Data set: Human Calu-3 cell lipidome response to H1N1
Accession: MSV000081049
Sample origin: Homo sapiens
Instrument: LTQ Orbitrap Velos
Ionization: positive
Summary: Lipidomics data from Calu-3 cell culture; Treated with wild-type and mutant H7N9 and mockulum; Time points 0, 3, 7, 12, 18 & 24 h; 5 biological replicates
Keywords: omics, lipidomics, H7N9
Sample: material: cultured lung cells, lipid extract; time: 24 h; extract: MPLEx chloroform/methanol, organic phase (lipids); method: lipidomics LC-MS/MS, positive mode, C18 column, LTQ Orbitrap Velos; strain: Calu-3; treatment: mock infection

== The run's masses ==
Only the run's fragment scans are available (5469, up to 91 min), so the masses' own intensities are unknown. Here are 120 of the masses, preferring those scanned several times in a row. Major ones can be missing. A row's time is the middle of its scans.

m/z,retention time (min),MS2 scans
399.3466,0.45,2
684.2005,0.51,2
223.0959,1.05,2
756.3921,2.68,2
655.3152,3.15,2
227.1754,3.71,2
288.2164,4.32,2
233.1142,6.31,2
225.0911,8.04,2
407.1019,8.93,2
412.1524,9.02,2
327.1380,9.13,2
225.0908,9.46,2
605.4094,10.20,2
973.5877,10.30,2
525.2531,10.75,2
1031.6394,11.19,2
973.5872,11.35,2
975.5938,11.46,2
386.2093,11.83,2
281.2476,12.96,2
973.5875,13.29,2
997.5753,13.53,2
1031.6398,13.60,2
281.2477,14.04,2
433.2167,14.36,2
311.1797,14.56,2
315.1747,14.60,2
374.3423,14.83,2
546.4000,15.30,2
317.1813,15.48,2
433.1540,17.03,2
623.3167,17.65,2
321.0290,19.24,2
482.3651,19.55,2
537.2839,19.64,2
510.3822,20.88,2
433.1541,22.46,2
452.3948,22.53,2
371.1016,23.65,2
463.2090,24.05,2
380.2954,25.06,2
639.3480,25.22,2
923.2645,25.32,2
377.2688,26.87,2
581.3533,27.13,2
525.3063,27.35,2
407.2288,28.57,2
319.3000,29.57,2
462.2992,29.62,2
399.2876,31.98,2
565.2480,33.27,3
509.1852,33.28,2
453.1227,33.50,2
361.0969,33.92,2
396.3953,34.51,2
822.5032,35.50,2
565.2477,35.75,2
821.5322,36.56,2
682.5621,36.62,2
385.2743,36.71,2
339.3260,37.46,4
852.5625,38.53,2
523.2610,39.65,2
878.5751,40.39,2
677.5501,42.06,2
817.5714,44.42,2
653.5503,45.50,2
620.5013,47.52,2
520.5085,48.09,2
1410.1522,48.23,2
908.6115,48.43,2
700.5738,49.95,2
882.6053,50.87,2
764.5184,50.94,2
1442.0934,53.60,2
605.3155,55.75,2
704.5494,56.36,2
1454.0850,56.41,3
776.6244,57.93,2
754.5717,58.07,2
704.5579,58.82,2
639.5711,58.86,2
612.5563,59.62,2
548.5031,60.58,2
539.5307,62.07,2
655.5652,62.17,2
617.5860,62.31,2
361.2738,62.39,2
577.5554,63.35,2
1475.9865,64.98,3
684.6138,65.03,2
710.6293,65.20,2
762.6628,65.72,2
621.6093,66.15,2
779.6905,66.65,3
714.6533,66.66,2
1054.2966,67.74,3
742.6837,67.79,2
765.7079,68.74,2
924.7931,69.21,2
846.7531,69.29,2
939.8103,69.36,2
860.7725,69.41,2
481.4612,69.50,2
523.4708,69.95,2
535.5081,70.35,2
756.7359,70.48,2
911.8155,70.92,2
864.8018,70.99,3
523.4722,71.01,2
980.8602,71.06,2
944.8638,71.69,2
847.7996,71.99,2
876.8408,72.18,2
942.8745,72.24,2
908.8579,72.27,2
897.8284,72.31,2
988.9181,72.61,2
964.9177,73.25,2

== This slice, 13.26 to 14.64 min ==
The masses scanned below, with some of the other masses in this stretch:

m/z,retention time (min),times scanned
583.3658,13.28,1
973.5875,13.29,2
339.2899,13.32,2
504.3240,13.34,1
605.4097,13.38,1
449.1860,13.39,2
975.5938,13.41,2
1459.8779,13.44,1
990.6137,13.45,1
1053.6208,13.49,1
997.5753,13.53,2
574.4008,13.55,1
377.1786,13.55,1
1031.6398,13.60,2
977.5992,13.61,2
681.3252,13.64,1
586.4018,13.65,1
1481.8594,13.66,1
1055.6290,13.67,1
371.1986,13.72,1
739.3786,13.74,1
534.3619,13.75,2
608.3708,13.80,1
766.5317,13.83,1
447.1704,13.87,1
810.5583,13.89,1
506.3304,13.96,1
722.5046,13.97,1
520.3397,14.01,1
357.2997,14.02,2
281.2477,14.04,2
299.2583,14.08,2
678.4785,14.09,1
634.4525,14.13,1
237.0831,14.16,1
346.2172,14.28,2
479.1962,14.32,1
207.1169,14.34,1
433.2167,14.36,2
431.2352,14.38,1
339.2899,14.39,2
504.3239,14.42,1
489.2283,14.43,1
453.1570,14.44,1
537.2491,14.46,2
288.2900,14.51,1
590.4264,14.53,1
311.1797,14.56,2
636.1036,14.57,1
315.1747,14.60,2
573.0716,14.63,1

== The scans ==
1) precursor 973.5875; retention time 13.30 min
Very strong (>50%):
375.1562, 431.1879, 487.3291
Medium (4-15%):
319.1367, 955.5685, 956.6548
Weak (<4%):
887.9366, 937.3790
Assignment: Tentative composition C58H87O8P2+. A better scan would help confirm this. Estimated probability 0.82.
Annotated peaks:
- 431.1879: C24H33O3P2+
- 487.3291: C23H53O6P2+

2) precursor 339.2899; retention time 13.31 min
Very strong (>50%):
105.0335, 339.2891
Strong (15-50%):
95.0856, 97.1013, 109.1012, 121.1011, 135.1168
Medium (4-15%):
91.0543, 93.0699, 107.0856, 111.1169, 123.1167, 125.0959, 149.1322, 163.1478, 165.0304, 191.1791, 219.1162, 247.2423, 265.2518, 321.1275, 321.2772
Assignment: Composition C21H39O3+; not identified further. Estimated probability 0.99.
Annotated peaks:
- 91.0543: C7H7+
- 93.0699: C7H9+
- 95.0856: C7H11+
- 97.1013: C7H13+
- 105.0335: C7H5O+
- 107.0856: C8H11+
- 109.1012: C8H13+
- 111.1169: C8H15+
- 121.1011: C9H13+
- 123.1167: C9H15+
- 125.0959: C8H13O+
- 135.1168: C10H15+
- 149.1322: C11H17+ loss of C10H22O3
- 163.1478: C12H19+ loss of C9H20O3
- 191.1791: C14H23+ loss of C7H16O3
- 247.2423: C18H31+ loss of C3H8O3
- 265.2518: C18H33O+ loss of C3H6O2
- 339.2891: C21H39O3+ (precursor)

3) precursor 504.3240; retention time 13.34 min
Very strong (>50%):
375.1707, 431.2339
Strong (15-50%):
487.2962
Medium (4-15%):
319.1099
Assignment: Tentative composition C29H47NO4P+. Estimated probability 0.59.
Ranked candidates for C29H43O4P [M+NH4]+:
- CC(C)(C)c1cc2c(c(C(C)(C)C)c1)OP(=O)(O)Oc1c(cc(C(C)(C)C)cc1C(C)(C)C)C2 38%
- something else 62%
Annotated peaks:
- 319.1099: C17H20O4P+ loss of C12H27N
- 375.1707: C21H28O4P+ loss of C8H19N
- 431.2339: C25H36O4P+ loss of C4H11N
- 487.2962: C29H44O4P+ loss of NH3

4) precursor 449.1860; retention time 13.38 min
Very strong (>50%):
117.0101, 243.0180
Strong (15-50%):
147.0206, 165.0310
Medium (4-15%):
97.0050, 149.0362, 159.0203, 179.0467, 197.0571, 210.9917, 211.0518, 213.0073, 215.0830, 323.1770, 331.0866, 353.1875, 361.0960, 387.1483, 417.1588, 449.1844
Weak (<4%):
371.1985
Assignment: Tentative composition C20H35O7P2+. Estimated probability 0.58.
Annotated peaks:
- 97.0050: CH6O3P+
- 147.0206: C5H8O3P+
- 149.0362: C5H10O3P+
- 159.0203: C6H8O3P+
- 165.0310: C5H10O4P+
- 179.0467: C6H12O4P+
- 210.9917: C5H9O5P2+
- 211.0518: C10H12O3P+
- 213.0073: C5H11O5P2+
- 215.0830: C10H16O3P+
- 243.0180: C6H13O6P2+
- 323.1770: C18H28O3P+ loss of C2H7O4P
- 331.0866: C14H21O5P2+ loss of C6H14O2
- 353.1875: C19H30O4P+ loss of CH5O3P
- 361.0960: C15H23O6P2+ loss of C5H12O
- 387.1483: C18H29O5P2+ loss of C2H6O2
- 417.1588: C19H31O6P2+ loss of CH4O
- 449.1844: C20H35O7P2+ (precursor)

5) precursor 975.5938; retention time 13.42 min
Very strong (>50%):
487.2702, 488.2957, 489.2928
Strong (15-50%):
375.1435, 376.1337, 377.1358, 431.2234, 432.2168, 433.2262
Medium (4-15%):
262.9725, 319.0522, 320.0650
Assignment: Tentative composition C58H87O8P2+. The selected precursor is its M+2 isotope peak. Estimated probability 0.76.

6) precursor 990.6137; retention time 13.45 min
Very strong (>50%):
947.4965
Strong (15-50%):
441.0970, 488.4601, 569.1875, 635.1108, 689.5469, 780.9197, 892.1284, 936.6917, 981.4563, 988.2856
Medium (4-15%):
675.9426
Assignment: Tentative composition C58H90NO8P2+. Another ion of the same compound would help confirm this. Some main peaks are unassigned, so the spectrum may be mixed.

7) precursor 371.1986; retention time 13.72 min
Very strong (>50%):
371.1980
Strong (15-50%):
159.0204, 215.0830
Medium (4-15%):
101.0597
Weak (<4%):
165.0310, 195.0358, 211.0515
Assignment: Likely metal adduct ion. Estimated probability 0.51.

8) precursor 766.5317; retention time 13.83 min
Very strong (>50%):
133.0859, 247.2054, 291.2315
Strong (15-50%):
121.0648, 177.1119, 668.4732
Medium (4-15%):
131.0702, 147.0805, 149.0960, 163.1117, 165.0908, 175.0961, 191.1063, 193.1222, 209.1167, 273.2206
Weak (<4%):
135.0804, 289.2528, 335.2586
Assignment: [M+NH4]+ of C39H72O13; a weak lead is CCCCCCCCCc1ccc(OCCOCCOCCOCCOCCOCCOCCOCCOCCOCCOCCOCCO)cc1 or something close to it. Estimated probability 0.53. Likely class: Phenol ethers.
Ranked candidates for C39H72O13 [M+NH4]+:
- CCCCCCCCCc1ccc(OCCOCCOCCOCCOCCOCCOCCOCCOCCOCCOCCOCCO)cc1 36%
- CCC(C)CCC(CC)c1ccc(OCCOCCOCCOCCOCCOCCOCCOCCOCCOCCOCCOCCO)cc1 4%
- CCCCCCC(C)(C)c1ccc(OCCOCCOCCOCCOCCOCCOCCOCCOCCOCCOCCOCCO)cc1 3%
- something else 57%
Annotated peaks:
- 121.0648: C8H9O+
- 131.0702: C6H11O3+
- 133.0859: C6H13O3+
- 147.0805: C10H11O+
- 149.0960: C10H13O+
- 163.1117: C11H15O+
- 165.0908: C10H13O2+
- 175.0961: C8H15O4+
- 177.1119: C8H17O4+
- 191.1063: C12H15O2+
- 193.1222: C12H17O2+
- 209.1167: C12H17O3+
- 247.2054: C17H27O+
- 273.2206: C19H29O+
- 291.2315: C19H31O2+
- 668.4732: C37H66NO9+

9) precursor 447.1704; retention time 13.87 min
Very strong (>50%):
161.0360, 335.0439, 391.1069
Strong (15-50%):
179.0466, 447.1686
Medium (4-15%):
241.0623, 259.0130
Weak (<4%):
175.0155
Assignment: Precursor loses C4H8 to 391.1069. Ranked ion formulas (unconfirmed): C20H33O7P2+ 0.15. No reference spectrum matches.

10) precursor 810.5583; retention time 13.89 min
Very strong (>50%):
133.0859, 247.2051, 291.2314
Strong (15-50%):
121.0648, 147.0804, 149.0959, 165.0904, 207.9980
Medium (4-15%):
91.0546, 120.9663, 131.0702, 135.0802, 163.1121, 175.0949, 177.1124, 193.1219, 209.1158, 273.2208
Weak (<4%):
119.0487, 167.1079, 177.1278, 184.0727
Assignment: [M+NH4]+ of C41H76O14; a weak lead is CCCCCCCCCc1ccc(OCCOCCOCCOCCOCCOCCOCCOCCOCCOCCOCCOCCOCCO)cc1 or something close to it. Estimated probability 0.52.
Ranked candidates for C41H76O14 [M+NH4]+:
- CCCCCCCCCc1ccc(OCCOCCOCCOCCOCCOCCOCCOCCOCCOCCOCCOCCOCCO)cc1 38%
- CCC(C)CCC(CC)c1ccc(OCCOCCOCCOCCOCCOCCOCCOCCOCCOCCOCCOCCOCCO)cc1 6%
- CCCCCCC(C)(C)c1ccc(OCCOCCOCCOCCOCCOCCOCCOCCOCCOCCOCCOCCOCCO)cc1 5%
- CCCCCC(C)(CC)c1ccc(OCCOCCOCCOCCOCCOCCOCCOCCOCCOCCOCCOCCOCCO)cc1 4%
- something else 47%
Annotated peaks:
- 91.0546: C7H7+
- 121.0648: C8H9O+
- 131.0702: C6H11O3+
- 133.0859: C6H13O3+
- 135.0802: C9H11O+
- 147.0804: C10H11O+
- 149.0959: C10H13O+
- 163.1121: C11H15O+
- 165.0904: C10H13O2+
- 177.1124: C8H17O4+
- 193.1219: C12H17O2+
- 247.2051: C17H27O+
- 273.2208: C19H29O+
- 291.2314: C19H31O2+

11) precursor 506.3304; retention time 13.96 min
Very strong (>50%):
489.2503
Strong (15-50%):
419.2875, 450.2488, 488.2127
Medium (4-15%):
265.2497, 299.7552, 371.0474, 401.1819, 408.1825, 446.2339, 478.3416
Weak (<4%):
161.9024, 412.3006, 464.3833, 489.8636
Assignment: Tentative composition C29H47NO4P+. The selected precursor is its M+2 isotope peak.

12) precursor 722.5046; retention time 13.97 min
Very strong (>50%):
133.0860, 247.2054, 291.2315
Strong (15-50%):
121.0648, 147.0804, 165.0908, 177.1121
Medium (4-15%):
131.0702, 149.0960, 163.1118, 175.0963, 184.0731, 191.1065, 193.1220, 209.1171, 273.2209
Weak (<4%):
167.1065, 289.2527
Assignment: [M+NH4]+ of C37H68O12; a weak lead is CCCCCCCCCc1ccc(OCCOCCOCCOCCOCCOCCOCCOCCOCCOCCOCCO)cc1 or something close to it. Estimated probability 0.53. Likely class: Phenol ethers.
Ranked candidates for C37H68O12 [M+NH4]+:
- CCCCCCCCCc1ccc(OCCOCCOCCOCCOCCOCCOCCOCCOCCOCCOCCO)cc1 34%
- CCCCCCC(C)(C)c1ccc(OCCOCCOCCOCCOCCOCCOCCOCCOCCOCCOCCO)cc1 5%
- CCC(C)CCC(CC)c1ccc(OCCOCCOCCOCCOCCOCCOCCOCCOCCOCCOCCO)cc1 5%
- CCCCCC(C)(CC)c1ccc(OCCOCCOCCOCCOCCOCCOCCOCCOCCOCCOCCO)cc1 4%
- something else 52%
Annotated peaks:
- 121.0648: C8H9O+
- 131.0702: C6H11O3+
- 133.0860: C6H13O3+
- 147.0804: C10H11O+
- 149.0960: C10H13O+
- 163.1118: C11H15O+
- 165.0908: C10H13O2+
- 175.0963: C8H15O4+
- 177.1121: C8H17O4+
- 191.1065: C12H15O2+
- 193.1220: C12H17O2+
- 209.1171: C12H17O3+
- 247.2054: C17H27O+
- 273.2209: C19H29O+
- 291.2315: C19H31O2+

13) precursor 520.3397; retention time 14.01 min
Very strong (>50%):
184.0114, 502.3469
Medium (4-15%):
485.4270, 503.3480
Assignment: Tentative composition C26H51NO7P+. A better scan would help confirm this. Some main peaks are unassigned, so the spectrum may be mixed.

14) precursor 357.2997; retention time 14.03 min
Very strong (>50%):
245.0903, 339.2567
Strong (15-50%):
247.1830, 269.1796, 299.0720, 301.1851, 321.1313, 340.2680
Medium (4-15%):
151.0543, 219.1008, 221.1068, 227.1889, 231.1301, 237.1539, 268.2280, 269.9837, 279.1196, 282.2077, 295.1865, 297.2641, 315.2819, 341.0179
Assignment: Composition C21H41O4+; not identified further. A better scan would help confirm this. Some main peaks are unassigned, so the spectrum may be mixed.

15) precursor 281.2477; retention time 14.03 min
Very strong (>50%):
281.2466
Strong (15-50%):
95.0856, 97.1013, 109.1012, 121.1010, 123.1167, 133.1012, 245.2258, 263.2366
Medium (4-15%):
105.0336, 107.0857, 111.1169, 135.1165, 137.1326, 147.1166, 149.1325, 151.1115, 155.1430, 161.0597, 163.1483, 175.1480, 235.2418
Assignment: Composition C18H33O2+; not identified further. Estimated probability 1.00.
Annotated peaks:
- 95.0856: C7H11+ loss of C11H22O2
- 97.1013: C7H13+ loss of C11H20O2
- 107.0857: C8H11+ loss of C10H22O2
- 109.1012: C8H13+ loss of C10H20O2
- 111.1169: C8H15+ loss of C10H18O2
- 121.1010: C9H13+ loss of C9H20O2
- 123.1167: C9H15+ loss of C9H18O2
- 133.1012: C10H13+
- 135.1165: C10H15+ loss of C8H18O2
- 137.1326: C10H17+ loss of C8H16O2
- 147.1166: C11H15+
- 149.1325: C11H17+ loss of C7H16O2
- 151.1115: C10H15O+ loss of C8H18O
- 155.1430: C10H19O+ loss of C8H14O
- 163.1483: C12H19+ loss of C6H14O2
- 235.2418: C17H31+ loss of CH2O2
- 245.2258: C18H29+ loss of 2 H2O
- 263.2366: C18H31O+ loss of H2O
- 281.2466: C18H33O2+ (precursor)

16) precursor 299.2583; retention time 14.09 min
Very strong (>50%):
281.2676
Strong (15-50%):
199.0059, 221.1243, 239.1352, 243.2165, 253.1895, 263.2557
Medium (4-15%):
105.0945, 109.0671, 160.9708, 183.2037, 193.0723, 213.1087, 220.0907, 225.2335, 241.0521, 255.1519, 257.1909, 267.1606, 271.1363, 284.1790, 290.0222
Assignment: Tentative composition C18H35O3+. Some main peaks are unassigned, so the spectrum may be mixed.

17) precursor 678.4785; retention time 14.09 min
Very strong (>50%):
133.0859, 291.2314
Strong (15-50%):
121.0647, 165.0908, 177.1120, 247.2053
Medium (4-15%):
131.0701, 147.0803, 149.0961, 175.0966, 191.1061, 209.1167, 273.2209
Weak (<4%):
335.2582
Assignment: [M+NH4]+ of C35H64O11; a weak lead is CCCCCCCCCc1ccc(OCCOCCOCCOCCOCCOCCOCCOCCOCCOCCO)cc1 or something close to it. Estimated probability 0.53.
Ranked candidates for C35H64O11 [M+NH4]+:
- CCCCCCCCCc1ccc(OCCOCCOCCOCCOCCOCCOCCOCCOCCOCCO)cc1 27%
- CC(C)CC(C)CC(C)c1ccc(OCCOCCOCCOCCOCCOCCOCCOCCOCCOCCO)cc1 6%
- CCC(C)CCC(CC)c1ccc(OCCOCCOCCOCCOCCOCCOCCOCCOCCOCCO)cc1 6%
- CCCCCCC(C)(C)c1ccc(OCCOCCOCCOCCOCCOCCOCCOCCOCCOCCO)cc1 4%
- CC(C)CCCCCCc1ccc(OCCOCCOCCOCCOCCOCCOCCOCCOCCOCCO)cc1 3%
- something else 54%
Annotated peaks:
- 121.0647: C8H9O+
- 131.0701: C6H11O3+
- 133.0859: C6H13O3+
- 147.0803: C10H11O+
- 149.0961: C10H13O+
- 165.0908: C10H13O2+
- 175.0966: C8H15O4+
- 177.1120: C8H17O4+
- 191.1061: C12H15O2+
- 209.1167: C12H17O3+
- 247.2053: C17H27O+
- 273.2209: C19H29O+
- 291.2314: C19H31O2+

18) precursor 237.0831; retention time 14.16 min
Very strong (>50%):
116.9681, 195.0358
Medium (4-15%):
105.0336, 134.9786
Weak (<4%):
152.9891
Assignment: Likely inorganic or metal-containing ion. Estimated probability 0.93.

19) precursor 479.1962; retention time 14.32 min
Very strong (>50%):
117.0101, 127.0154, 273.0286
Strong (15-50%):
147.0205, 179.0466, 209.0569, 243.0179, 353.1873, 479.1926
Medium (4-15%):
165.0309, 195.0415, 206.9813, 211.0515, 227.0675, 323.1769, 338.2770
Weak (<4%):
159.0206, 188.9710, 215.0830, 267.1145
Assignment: Likely formula C21H36O8P2 ([M+H]+, ion C21H37O8P2+). Estimated probability 0.81.
Ranked candidates for C21H36O8P2 [M+H]+:
- COP(=O)(OC)OCC1(CO)COP(Oc2ccc(C(C)(C)C)cc2C(C)(C)C)OC1 (in silico) 13%
- something else 87%
Annotated peaks:
- 127.0154: C2H8O4P+
- 147.0205: C5H8O3P+
- 165.0309: C5H10O4P+
- 179.0466: C6H12O4P+
- 195.0415: C6H12O5P+
- 206.9813: C2H9O7P2+
- 209.0569: C7H14O5P+
- 211.0515: C10H12O3P+
- 243.0179: C6H13O6P2+
- 273.0286: C7H15O7P2+
- 323.1769: C18H28O3P+ loss of C3H9O5P
- 353.1873: C19H30O4P+ loss of C2H7O4P
- 479.1926: C21H37O8P2+ (precursor)

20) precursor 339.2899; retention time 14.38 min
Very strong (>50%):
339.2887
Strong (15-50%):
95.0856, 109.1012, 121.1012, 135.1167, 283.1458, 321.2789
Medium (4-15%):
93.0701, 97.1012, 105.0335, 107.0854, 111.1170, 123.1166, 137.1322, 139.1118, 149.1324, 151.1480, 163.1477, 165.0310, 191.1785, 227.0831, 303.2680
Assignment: Composition C21H39O3+; not identified further. Estimated probability 1.00.
Annotated peaks:
- 93.0701: C7H9+
- 95.0856: C7H11+
- 97.1012: C7H13+
- 105.0335: C7H5O+
- 107.0854: C8H11+
- 109.1012: C8H13+
- 111.1170: C8H15+
- 121.1012: C9H13+
- 123.1166: C9H15+
- 135.1167: C10H15+
- 137.1322: C10H17+
- 139.1118: C9H15O+
- 149.1324: C11H17+ loss of C10H22O3
- 151.1480: C11H19+ loss of C10H20O3
- 163.1477: C12H19+ loss of C9H20O3
- 191.1785: C14H23+ loss of C7H16O3
- 303.2680: C21H35O+ loss of 2 H2O
- 321.2789: C21H37O2+ loss of H2O
- 339.2887: C21H39O3+ (precursor)

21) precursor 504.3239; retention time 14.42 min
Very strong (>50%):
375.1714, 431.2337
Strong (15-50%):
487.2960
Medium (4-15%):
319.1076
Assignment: Tentative composition C29H47NO4P+. Estimated probability 0.59.
Ranked candidates for C29H43O4P [M+NH4]+:
- CC(C)(C)c1cc2c(c(C(C)(C)C)c1)OP(=O)(O)Oc1c(cc(C(C)(C)C)cc1C(C)(C)C)C2 38%
- something else 62%
Annotated peaks:
- 375.1714: C21H28O4P+ loss of C8H19N
- 431.2337: C25H36O4P+ loss of C4H11N
- 487.2960: C29H44O4P+ loss of NH3

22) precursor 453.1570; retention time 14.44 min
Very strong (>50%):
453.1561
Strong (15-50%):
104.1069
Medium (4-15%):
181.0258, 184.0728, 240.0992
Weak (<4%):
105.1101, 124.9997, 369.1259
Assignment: Ranked ion formulas (unconfirmed): C24H26N2O5P+ 0.59; C29H22N2NaO2+ 0.09. Top candidate: [M+H]+ of C24H25N2O5P. If C24H26N2O5P+: fragment formulas: 184.0728 C5H15NO4P+, 181.0258 C5H10O5P+, 124.9997 C2H6O4P+, 104.1069 C5H14NO+. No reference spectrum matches.

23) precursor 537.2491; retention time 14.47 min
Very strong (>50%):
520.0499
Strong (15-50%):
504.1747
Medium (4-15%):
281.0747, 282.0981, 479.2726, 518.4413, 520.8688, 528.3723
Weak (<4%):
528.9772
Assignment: Likely siloxane background ion. A better scan would help confirm this. Estimated probability 0.93.

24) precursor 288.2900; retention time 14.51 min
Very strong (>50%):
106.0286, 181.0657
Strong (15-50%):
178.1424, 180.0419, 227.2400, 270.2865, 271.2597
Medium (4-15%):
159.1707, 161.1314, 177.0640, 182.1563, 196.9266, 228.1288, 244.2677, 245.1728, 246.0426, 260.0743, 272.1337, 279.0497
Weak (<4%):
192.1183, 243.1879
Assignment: Composition C17H38NO2+; not identified further.

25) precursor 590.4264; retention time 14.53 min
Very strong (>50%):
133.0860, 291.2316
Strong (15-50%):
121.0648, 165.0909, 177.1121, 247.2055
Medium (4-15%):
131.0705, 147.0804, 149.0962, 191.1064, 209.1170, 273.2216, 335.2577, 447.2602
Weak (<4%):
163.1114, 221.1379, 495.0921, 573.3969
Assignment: [M+NH4]+ of C31H56O9; a weak lead is CCCCCCCCCc1ccc(OCCOCCOCCOCCOCCOCCOCCOCCO)cc1 or something close to it. Estimated probability 0.52.
Ranked candidates for C31H56O9 [M+NH4]+:
- CCCCCCCCCc1ccc(OCCOCCOCCOCCOCCOCCOCCOCCO)cc1 32%
- CCCCCCC(C)(C)c1ccc(OCCOCCOCCOCCOCCOCCOCCOCCO)cc1 6%
- CCC(C)CCC(CC)c1ccc(OCCOCCOCCOCCOCCOCCOCCOCCO)cc1 4%
- CCCCC(CCCC)c1ccc(OCCOCCOCCOCCOCCOCCOCCOCCO)cc1 4%
- CCCCCC(C)(CC)c1ccc(OCCOCCOCCOCCOCCOCCOCCOCCO)cc1 3%
- something else 51%
Annotated peaks:
- 121.0648: C8H9O+
- 131.0705: C6H11O3+
- 147.0804: C10H11O+
- 149.0962: C10H13O+
- 165.0909: C10H13O2+
- 191.1064: C12H15O2+
- 209.1170: C12H17O3+
- 247.2055: C17H27O+
- 273.2216: C19H29O+
- 291.2316: C19H31O2+
- 447.2602: C22H39O9+ loss of C9H21N

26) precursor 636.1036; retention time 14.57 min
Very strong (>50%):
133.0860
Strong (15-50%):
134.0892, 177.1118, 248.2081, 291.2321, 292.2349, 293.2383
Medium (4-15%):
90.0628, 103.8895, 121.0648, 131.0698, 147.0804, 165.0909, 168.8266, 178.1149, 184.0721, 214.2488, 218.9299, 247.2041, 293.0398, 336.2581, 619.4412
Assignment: Low-mass fragments fit 133.0860 C6H13O3+, 121.0648 C8H9O+. Often a marker: 133.0860 (polyethylene glycol unit); isomers are possible. No formula scored well. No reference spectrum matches.

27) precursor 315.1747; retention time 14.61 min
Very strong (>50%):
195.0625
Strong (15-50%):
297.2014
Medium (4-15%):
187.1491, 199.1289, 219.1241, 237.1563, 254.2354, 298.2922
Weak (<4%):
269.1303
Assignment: Tentative composition C23H23O+. Another ion of the same compound would help confirm this. Some main peaks are unassigned, so the spectrum may be mixed.

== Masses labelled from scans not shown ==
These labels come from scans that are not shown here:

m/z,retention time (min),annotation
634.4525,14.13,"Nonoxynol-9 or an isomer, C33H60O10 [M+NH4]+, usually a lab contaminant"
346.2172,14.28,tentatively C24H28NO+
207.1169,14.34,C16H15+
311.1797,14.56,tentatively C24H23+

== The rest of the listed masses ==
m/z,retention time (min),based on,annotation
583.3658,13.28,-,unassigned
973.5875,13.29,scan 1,tentatively C58H87O8P2+
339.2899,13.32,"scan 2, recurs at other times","C21H39O3+ (perhaps background, or a peak's tail)"
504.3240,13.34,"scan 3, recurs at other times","tentatively C29H47NO4P+ (perhaps background, or a peak's tail)"
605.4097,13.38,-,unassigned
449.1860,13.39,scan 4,tentatively C20H35O7P2+
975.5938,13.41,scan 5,perhaps an isotope peak of C58H87O8P2+
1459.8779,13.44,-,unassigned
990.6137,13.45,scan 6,tentatively C58H90NO8P2+ (the spectrum may be mixed)
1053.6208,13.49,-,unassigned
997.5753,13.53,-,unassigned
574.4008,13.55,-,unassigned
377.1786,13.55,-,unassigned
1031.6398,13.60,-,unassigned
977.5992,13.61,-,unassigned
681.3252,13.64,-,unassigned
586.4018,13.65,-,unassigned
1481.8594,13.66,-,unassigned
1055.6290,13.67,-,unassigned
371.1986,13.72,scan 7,probably a metal adduct ion
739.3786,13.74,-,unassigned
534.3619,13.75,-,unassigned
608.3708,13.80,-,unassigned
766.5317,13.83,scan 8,"tentatively CCCCCCCCCc1ccc(OCCOCCOCCOCCOCCOCCOCCOCCOCCOCCOCCOCCO)cc1 or an isomer, C39H72O13 [M+NH4]+, usually a lab contaminant"
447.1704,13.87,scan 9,unassigned
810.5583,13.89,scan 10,"tentatively CCCCCCCCCc1ccc(OCCOCCOCCOCCOCCOCCOCCOCCOCCOCCOCCOCCOCCO)cc1 or an isomer, C41H76O14 [M+NH4]+, usually a lab contaminant"
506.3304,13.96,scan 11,perhaps an isotope peak of C29H47NO4P+
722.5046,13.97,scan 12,"tentatively CCCCCCCCCc1ccc(OCCOCCOCCOCCOCCOCCOCCOCCOCCOCCOCCO)cc1 or an isomer, C37H68O12 [M+NH4]+, usually a lab contaminant"
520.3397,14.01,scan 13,tentatively C26H51NO7P+ (the spectrum may be mixed)
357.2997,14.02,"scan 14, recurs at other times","probably C21H41O4+ (the spectrum may be mixed) (perhaps background, or a peak's tail)"
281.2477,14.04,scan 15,C18H33O2+
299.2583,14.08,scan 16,tentatively C18H35O3+ (the spectrum may be mixed)
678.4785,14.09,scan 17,"tentatively CCCCCCCCCc1ccc(OCCOCCOCCOCCOCCOCCOCCOCCOCCOCCO)cc1 or an isomer, C35H64O11 [M+NH4]+, usually a lab contaminant"
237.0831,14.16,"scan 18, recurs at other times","probably an inorganic or metal-containing ion (perhaps background, or a peak's tail)"
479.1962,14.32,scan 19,probably C21H36O8P2 [M+H]+
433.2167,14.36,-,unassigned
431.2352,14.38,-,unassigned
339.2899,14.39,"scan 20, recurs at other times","C21H39O3+ (perhaps background, or a peak's tail)"
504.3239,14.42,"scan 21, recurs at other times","tentatively C29H47NO4P+ (perhaps background, or a peak's tail)"
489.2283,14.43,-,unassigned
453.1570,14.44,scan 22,unassigned
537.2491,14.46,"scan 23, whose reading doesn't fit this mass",unassigned
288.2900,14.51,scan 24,probably C17H38NO2+
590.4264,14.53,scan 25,"tentatively CCCCCCCCCc1ccc(OCCOCCOCCOCCOCCOCCOCCOCCO)cc1 or an isomer, C31H56O9 [M+NH4]+, usually a lab contaminant"
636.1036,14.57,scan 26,unassigned
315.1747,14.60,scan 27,tentatively C23H23O+ (the spectrum may be mixed)
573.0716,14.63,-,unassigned